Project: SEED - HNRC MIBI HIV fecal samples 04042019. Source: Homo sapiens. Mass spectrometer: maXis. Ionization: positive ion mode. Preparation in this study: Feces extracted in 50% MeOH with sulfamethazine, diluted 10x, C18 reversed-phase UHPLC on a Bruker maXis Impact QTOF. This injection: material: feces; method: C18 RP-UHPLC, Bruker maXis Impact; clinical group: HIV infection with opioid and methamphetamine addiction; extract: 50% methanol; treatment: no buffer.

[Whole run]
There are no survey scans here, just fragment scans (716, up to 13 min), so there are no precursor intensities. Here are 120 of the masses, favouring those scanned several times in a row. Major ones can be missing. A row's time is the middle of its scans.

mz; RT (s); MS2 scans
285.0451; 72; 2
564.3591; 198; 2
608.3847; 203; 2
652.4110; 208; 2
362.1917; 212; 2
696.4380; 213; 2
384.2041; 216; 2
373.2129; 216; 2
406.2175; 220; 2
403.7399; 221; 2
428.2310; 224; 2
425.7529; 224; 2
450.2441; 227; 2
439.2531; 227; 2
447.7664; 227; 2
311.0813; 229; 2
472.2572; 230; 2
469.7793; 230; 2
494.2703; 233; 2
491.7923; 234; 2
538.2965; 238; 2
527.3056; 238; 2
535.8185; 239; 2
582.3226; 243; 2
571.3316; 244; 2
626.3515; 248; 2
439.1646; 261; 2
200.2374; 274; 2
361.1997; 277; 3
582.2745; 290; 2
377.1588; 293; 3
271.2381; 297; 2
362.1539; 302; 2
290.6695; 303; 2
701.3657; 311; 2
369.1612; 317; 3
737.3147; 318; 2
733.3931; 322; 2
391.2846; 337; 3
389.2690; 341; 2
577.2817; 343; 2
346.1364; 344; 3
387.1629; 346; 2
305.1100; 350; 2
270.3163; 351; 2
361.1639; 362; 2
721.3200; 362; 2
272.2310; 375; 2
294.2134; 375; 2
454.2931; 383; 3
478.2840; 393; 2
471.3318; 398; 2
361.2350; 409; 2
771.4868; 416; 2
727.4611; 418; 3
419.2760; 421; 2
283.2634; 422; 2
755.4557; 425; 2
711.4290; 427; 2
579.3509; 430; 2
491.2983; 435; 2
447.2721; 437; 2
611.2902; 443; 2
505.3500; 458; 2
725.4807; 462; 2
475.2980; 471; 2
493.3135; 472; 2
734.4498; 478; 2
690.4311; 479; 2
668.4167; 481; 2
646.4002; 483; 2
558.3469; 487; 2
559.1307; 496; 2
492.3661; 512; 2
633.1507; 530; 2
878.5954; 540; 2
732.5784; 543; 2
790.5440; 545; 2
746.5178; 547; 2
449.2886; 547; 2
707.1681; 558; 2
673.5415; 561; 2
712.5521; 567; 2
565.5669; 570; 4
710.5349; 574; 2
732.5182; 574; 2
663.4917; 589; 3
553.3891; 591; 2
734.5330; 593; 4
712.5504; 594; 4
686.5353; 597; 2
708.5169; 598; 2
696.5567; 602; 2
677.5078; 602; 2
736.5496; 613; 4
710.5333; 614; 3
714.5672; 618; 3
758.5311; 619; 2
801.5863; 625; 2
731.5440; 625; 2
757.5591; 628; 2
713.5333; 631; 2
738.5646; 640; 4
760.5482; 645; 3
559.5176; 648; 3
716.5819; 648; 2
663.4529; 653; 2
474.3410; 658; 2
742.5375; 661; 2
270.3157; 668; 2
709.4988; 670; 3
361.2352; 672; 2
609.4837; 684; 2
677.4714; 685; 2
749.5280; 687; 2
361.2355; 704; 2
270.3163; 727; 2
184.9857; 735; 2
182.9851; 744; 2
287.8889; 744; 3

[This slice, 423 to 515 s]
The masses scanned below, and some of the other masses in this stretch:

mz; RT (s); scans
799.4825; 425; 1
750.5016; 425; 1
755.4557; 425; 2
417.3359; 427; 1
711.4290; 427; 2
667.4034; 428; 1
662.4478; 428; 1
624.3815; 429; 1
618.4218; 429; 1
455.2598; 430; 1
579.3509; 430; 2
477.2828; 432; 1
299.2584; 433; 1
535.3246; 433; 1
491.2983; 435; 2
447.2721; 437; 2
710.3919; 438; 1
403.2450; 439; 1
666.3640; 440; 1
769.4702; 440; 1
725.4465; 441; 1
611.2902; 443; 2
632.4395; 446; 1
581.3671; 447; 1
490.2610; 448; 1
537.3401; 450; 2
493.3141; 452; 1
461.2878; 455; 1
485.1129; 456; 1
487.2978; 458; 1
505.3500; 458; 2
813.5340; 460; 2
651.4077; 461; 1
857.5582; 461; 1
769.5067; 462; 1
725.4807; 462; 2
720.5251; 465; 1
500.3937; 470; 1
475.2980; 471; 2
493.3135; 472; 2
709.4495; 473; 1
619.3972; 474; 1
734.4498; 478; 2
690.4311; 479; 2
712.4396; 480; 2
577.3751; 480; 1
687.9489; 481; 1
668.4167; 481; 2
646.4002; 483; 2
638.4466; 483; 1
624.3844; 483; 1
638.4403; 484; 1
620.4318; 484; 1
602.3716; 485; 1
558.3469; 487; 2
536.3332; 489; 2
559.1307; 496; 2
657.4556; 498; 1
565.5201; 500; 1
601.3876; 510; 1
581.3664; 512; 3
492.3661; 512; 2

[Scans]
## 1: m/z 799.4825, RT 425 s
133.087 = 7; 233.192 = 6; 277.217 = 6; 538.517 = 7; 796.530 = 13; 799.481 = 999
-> Composition C40H72NaO14+; not identified further. Another ion of the same compound would help confirm this.

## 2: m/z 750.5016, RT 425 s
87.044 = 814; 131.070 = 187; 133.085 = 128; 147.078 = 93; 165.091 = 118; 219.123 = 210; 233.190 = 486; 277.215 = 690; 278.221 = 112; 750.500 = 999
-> [M+NH4]+ of C38H68O13; a weak lead is CCCCCCCCc1ccc(OCCOCCOCCOCCOCCOCCOCCOCCOCCOCCOCCOC(C)=O)cc1 or something close to it. Estimated probability 0.51.
Assigned peaks:
87.044 C4H7O2+
131.070 C6H11O3+
133.085 C6H13O3+
165.091 C10H13O2+
219.123 C10H19O5+
233.190 C16H25O+
277.215 C18H29O2+
750.500 C38H72NO13+ precursor

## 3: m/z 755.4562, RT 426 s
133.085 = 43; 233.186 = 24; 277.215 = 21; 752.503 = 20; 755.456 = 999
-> Comes out with scan 2, and the two masses fit one molecule, C38H68O13, as [M+NH4]+ there and [M+Na]+ here. The ion is then C38H68NaO13+.

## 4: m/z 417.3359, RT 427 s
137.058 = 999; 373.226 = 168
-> Tentative composition C27H45O3+. A better scan would help confirm this.

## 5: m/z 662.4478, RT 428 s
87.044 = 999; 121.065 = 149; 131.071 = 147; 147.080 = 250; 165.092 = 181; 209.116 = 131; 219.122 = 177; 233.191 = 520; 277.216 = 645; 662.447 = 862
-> [M+NH4]+ of C34H60O11; a weak lead is CCCCCCCCc1ccc(OCCOCCOCCOCCOCCOCCOCCOCCOCCOC(C)=O)cc1 or something close to it. Estimated probability 0.52.
Possible structures for C34H60O11 [M+NH4]+ (probability):
CCCCCCCCc1ccc(OCCOCCOCCOCCOCCOCCOCCOCCOCCOC(C)=O)cc1, p=22%
CC(=O)OCCOCCOCCOCCOCCOCCOCCOCCOCCOc1ccc(C(C)(C)CC(C)(C)C)cc1 (in silico), p=6%
other, p=72%
Assigned peaks:
87.044 C4H7O2+
121.065 C8H9O+
131.071 C6H11O3+
147.080 C10H11O+
219.122 C10H19O5+
233.191 C16H25O+
277.216 C18H29O2+
662.447 C34H64NO11+ precursor

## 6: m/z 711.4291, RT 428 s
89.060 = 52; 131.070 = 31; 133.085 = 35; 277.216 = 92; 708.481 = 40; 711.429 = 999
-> Tentative composition C36H64NaO12+. Another ion of the same compound would help confirm this. Estimated probability 0.69.
Assigned peaks:
89.060 C4H9O2+
131.070 C6H11O3+
277.216 C18H29O2+
711.429 C36H64NaO12+ precursor

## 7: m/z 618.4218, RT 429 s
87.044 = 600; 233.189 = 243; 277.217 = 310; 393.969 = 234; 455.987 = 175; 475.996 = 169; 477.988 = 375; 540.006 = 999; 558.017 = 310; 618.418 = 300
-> Composition C32H60NO10+; not identified further. Some main peaks are unassigned, so the spectrum may be mixed.

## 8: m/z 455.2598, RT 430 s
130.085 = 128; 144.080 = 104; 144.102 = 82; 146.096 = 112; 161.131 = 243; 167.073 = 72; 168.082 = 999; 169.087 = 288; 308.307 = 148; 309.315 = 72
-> Small ions: 144.102 C7H14NO2+, 144.080 C10H10N+. No confident formula. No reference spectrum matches.

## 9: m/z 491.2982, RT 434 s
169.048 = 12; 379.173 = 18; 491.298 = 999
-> Tentative composition C26H44NaO7+. Estimated probability 0.76.
Assigned peaks:
169.048 C6H10NaO4+
379.173 C18H28NaO7+
491.298 C26H44NaO7+ precursor

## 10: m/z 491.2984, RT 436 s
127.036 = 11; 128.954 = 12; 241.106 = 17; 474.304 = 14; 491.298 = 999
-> Tentative composition C26H44NaO7+. A better scan would help confirm this. Estimated probability 0.89.
Assigned peaks:
127.036 C4H8NaO3+
241.106 C12H17O5+
491.298 C26H44NaO7+ precursor

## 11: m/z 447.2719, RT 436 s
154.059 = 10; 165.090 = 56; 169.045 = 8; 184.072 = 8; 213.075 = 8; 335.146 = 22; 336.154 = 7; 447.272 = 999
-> Likely formula C24H40O6 ([M+Na]+, ion C24H40NaO6+). Estimated probability 0.77.
Possible structures for C24H40O6 [M+Na]+ (probability):
CC(=O)OCCOCCOCCOCCOc1ccc(C(C)(C)CC(C)(C)C)cc1 (in silico), p=16%
other, p=84%
Assigned peaks:
165.090 C10H13O2+
213.075 C10H13O5+
335.146 C16H24NaO6+
336.154 C16H25NaO6+•
447.272 C24H40NaO6+ precursor

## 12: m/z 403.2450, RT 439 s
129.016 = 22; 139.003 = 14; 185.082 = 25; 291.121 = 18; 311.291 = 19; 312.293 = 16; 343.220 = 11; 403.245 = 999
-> Tentative composition C22H36NaO5+. A better scan would help confirm this.

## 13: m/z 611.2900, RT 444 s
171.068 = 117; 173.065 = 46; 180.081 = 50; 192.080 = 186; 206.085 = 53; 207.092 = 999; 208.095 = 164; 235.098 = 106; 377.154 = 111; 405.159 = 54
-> Likely formula C35H39ClN6O2 ([M+H]+, ion C35H40ClN6O2+). Estimated probability 0.75. Class: Benzene and substituted derivatives.
Assigned peaks:
171.068 C8H12ClN2+
180.081 C13H10N+
192.080 C14H10N+
207.092 C14H11N2+
235.098 C14H11N4+

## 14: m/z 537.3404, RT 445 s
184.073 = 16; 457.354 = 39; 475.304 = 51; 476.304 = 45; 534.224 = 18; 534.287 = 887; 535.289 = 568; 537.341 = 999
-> Tentative composition C28H50NaO8+. Another ion of the same compound would help confirm this. Some main peaks are unassigned, so the spectrum may be mixed.

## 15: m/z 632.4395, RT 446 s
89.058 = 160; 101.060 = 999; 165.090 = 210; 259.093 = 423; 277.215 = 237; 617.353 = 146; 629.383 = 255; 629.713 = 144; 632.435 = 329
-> Likely formula C33H58O10 ([M+NH4]+, ion C33H62NO10+). A better scan would help confirm this. Estimated probability 0.86.
Assigned peaks:
101.060 C5H9O2+
165.090 C10H13O2+
277.215 C18H29O2+
632.435 C33H62NO10+ precursor

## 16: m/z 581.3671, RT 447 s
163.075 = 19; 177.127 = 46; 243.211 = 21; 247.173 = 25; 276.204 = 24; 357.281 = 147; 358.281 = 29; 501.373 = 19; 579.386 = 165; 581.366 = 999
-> Tentative composition C30H54NaO9+. Another ion of the same compound would help confirm this.

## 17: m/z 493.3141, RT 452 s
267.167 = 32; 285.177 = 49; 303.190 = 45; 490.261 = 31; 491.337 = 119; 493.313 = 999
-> Tentative composition C26H46NaO7+. Another ion of the same compound would help confirm this.

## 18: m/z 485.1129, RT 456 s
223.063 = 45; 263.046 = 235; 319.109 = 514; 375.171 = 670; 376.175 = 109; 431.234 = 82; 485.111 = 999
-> Tentative composition C23H21F3N2NaO3S+. Another ion of the same compound would help confirm this.

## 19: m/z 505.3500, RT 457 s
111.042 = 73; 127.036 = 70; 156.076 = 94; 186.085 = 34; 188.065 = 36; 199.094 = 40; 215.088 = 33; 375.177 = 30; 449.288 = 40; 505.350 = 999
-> Likely formula C28H50O6 ([M+Na]+, ion C28H50NaO6+). Estimated probability 0.72.
Assigned peaks:
111.042 C4H8NaO2+
127.036 C4H8NaO3+
199.094 C8H16NaO4+
215.088 C8H16NaO5+
449.288 C24H42NaO6+
505.350 C28H50NaO6+ precursor

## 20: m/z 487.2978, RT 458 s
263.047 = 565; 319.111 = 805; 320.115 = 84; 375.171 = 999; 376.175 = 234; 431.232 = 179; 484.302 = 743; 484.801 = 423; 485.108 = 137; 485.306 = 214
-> Tentative composition C29H44O4P+. A better scan would help confirm this.

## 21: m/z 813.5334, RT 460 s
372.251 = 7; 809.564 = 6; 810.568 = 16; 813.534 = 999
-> Tentative composition C42H78NaO13+. Another ion of the same compound would help confirm this.

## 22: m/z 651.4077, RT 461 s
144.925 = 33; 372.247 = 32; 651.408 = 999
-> Composition C34H60NaO10+; not identified further. Another ion of the same compound would help confirm this.

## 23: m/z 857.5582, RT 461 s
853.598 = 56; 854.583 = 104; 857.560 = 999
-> Tentative composition C44H82NaO14+. Another ion of the same compound would help confirm this.

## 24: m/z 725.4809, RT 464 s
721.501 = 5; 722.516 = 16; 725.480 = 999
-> Tentative composition C38H70NaO11+. Another ion of the same compound would help confirm this.

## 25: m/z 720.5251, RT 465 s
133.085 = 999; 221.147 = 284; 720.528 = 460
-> Composition C38H74NO11+; not identified further. A better scan would help confirm this.

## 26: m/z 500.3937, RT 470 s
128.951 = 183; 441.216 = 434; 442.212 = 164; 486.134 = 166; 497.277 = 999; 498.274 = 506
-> Tentative composition C28H54NO6+. A better scan would help confirm this. Some main peaks are unassigned, so the spectrum may be mixed.

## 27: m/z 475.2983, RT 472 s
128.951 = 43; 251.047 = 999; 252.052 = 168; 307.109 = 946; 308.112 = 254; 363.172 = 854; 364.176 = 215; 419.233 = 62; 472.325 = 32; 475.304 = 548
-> Candidate ion formulas, none certain: C28H44O4P+ 0.30. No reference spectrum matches.

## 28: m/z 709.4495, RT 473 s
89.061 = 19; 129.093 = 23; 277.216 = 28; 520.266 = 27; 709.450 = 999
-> Likely formula C37H66O11 ([M+Na]+, ion C37H66NaO11+). Another ion of the same compound would help confirm this. Estimated probability 0.82.
Assigned peaks:
277.216 C18H29O2+
709.450 C37H66NaO11+ precursor

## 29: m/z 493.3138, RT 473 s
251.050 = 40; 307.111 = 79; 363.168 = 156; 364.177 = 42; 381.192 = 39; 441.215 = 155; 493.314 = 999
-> Composition C26H46NaO7+; not identified further. Another ion of the same compound would help confirm this.

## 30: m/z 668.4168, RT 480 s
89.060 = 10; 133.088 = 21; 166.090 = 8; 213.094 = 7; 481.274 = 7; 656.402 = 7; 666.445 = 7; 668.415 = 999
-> Tentative composition C36H62NO8S+. A better scan would help confirm this. Estimated probability 0.69.
Assigned peaks:
166.090 C6H16NO2S+
213.094 C11H17O2S+
668.415 C36H62NO8S+ precursor

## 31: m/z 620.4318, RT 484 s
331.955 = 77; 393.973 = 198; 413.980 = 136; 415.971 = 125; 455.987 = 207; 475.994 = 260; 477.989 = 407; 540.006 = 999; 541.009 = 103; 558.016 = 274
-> Tentative composition C39H58NO5+. Another ion of the same compound would help confirm this. Some main peaks are unassigned, so the spectrum may be mixed.

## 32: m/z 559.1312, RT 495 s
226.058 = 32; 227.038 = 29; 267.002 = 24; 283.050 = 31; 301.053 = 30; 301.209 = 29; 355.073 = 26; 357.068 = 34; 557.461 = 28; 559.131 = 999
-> Likely siloxane background ion. A better scan would help confirm this. Estimated probability 0.93.

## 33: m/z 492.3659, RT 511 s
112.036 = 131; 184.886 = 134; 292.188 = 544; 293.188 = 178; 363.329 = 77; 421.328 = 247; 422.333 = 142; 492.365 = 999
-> Likely formula C27H51NO5 ([M+Na]+, ion C27H51NNaO5+). Estimated probability 0.76. Class: Carboxylic acids and derivatives.
Assigned peaks:
112.036 C3H7NNaO2+
292.188 C15H27NNaO3+
421.328 C24H46NaO4+
492.365 C27H51NNaO5+ precursor

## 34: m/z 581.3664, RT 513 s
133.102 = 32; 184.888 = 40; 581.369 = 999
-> Tentative composition C30H54NaO9+. Another ion of the same compound would help confirm this.

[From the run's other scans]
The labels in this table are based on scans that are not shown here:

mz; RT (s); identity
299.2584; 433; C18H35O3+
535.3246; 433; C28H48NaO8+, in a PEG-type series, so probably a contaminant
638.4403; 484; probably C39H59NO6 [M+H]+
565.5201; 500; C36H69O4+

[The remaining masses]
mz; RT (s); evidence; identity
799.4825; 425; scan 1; probably C40H72NaO14+
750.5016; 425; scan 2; tentatively CCCCCCCCc1ccc(OCCOCCOCCOCCOCCOCCOCCOCCOCCOCCOCCOC(C)=O)cc1 or an isomer, C38H68O13 [M+NH4]+, usually a lab contaminant
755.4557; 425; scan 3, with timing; probably [M+Na]+ of the molecule that gives 750.5016 (C38H68O13), usually a lab contaminant
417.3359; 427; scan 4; tentatively C27H45O3+
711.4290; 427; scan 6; tentatively C36H64NaO12+
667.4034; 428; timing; probably [M+Na]+ of the molecule that gives 662.4478 (C34H60O11), usually a lab contaminant
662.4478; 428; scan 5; tentatively CCCCCCCCc1ccc(OCCOCCOCCOCCOCCOCCOCCOCCOCCOC(C)=O)cc1 or an isomer, C34H60O11 [M+NH4]+, usually a lab contaminant
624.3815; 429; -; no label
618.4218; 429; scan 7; probably C32H60NO10+ (the spectrum may be mixed)
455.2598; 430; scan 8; no label
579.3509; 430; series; probably an ethoxylated polymer, one of a series 44.026 Da apart in neutral mass
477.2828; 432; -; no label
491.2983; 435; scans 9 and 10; tentatively C26H44NaO7+, in a PEG-type series, so probably a contaminant
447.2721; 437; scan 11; probably C24H40O6 [M+Na]+, in a PEG-type series, so probably a contaminant
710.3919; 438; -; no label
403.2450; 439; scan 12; tentatively C22H36NaO5+, in a PEG-type series, so probably a contaminant
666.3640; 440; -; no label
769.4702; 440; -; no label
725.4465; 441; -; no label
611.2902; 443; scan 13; probably C35H39ClN6O2 [M+H]+
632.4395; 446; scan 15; probably C33H58O10 [M+NH4]+
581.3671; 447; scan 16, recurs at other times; tentatively C30H54NaO9+ (perhaps background, or a peak's tail)
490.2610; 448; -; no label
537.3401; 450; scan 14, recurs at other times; tentatively C28H50NaO8+ (the spectrum may be mixed) (perhaps background, or a peak's tail)
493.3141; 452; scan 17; tentatively C26H46NaO7+
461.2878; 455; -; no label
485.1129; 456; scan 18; tentatively C23H21F3N2NaO3S+
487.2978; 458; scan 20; tentatively C29H44O4P+
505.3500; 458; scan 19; probably C28H50O6 [M+Na]+
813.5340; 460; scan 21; tentatively C42H78NaO13+
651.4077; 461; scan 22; probably C34H60NaO10+
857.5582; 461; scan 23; tentatively C44H82NaO14+
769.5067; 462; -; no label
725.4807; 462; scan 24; tentatively C38H70NaO11+
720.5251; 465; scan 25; probably C38H74NO11+
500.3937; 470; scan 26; tentatively C28H54NO6+ (the spectrum may be mixed)
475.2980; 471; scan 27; no label
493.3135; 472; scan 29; probably C26H46NaO7+
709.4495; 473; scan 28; probably C37H66O11 [M+Na]+
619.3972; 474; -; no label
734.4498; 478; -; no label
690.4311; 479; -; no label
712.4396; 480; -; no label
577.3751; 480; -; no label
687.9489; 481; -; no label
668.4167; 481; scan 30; tentatively C36H62NO8S+
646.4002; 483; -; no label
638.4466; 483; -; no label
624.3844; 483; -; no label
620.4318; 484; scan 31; tentatively C39H58NO5+ (the spectrum may be mixed)
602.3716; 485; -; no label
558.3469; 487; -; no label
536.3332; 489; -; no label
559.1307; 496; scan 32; probably a siloxane background ion
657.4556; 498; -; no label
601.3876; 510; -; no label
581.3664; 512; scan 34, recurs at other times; tentatively C30H54NaO9+ (perhaps background, or a peak's tail)
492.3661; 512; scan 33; probably C27H51NO5 [M+Na]+

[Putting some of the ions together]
- At 425 s, 2 masses probably come from one molecule, tentatively CCCCCCCCc1ccc(OCCOCCOCCOCCOCCOCCOCCOCCOCCOCCOCCOC(C)=O)cc1 or an isomer (C38H68O13), usually a lab contaminant: 750.5016 [M+NH4]+ and 755.4557 [M+Na]+.
- At 428 s, 2 masses probably come from one molecule, tentatively CCCCCCCCc1ccc(OCCOCCOCCOCCOCCOCCOCCOCCOCCOC(C)=O)cc1 or an isomer (C34H60O11), usually a lab contaminant: 662.4478 [M+NH4]+ and 667.4034 [M+Na]+.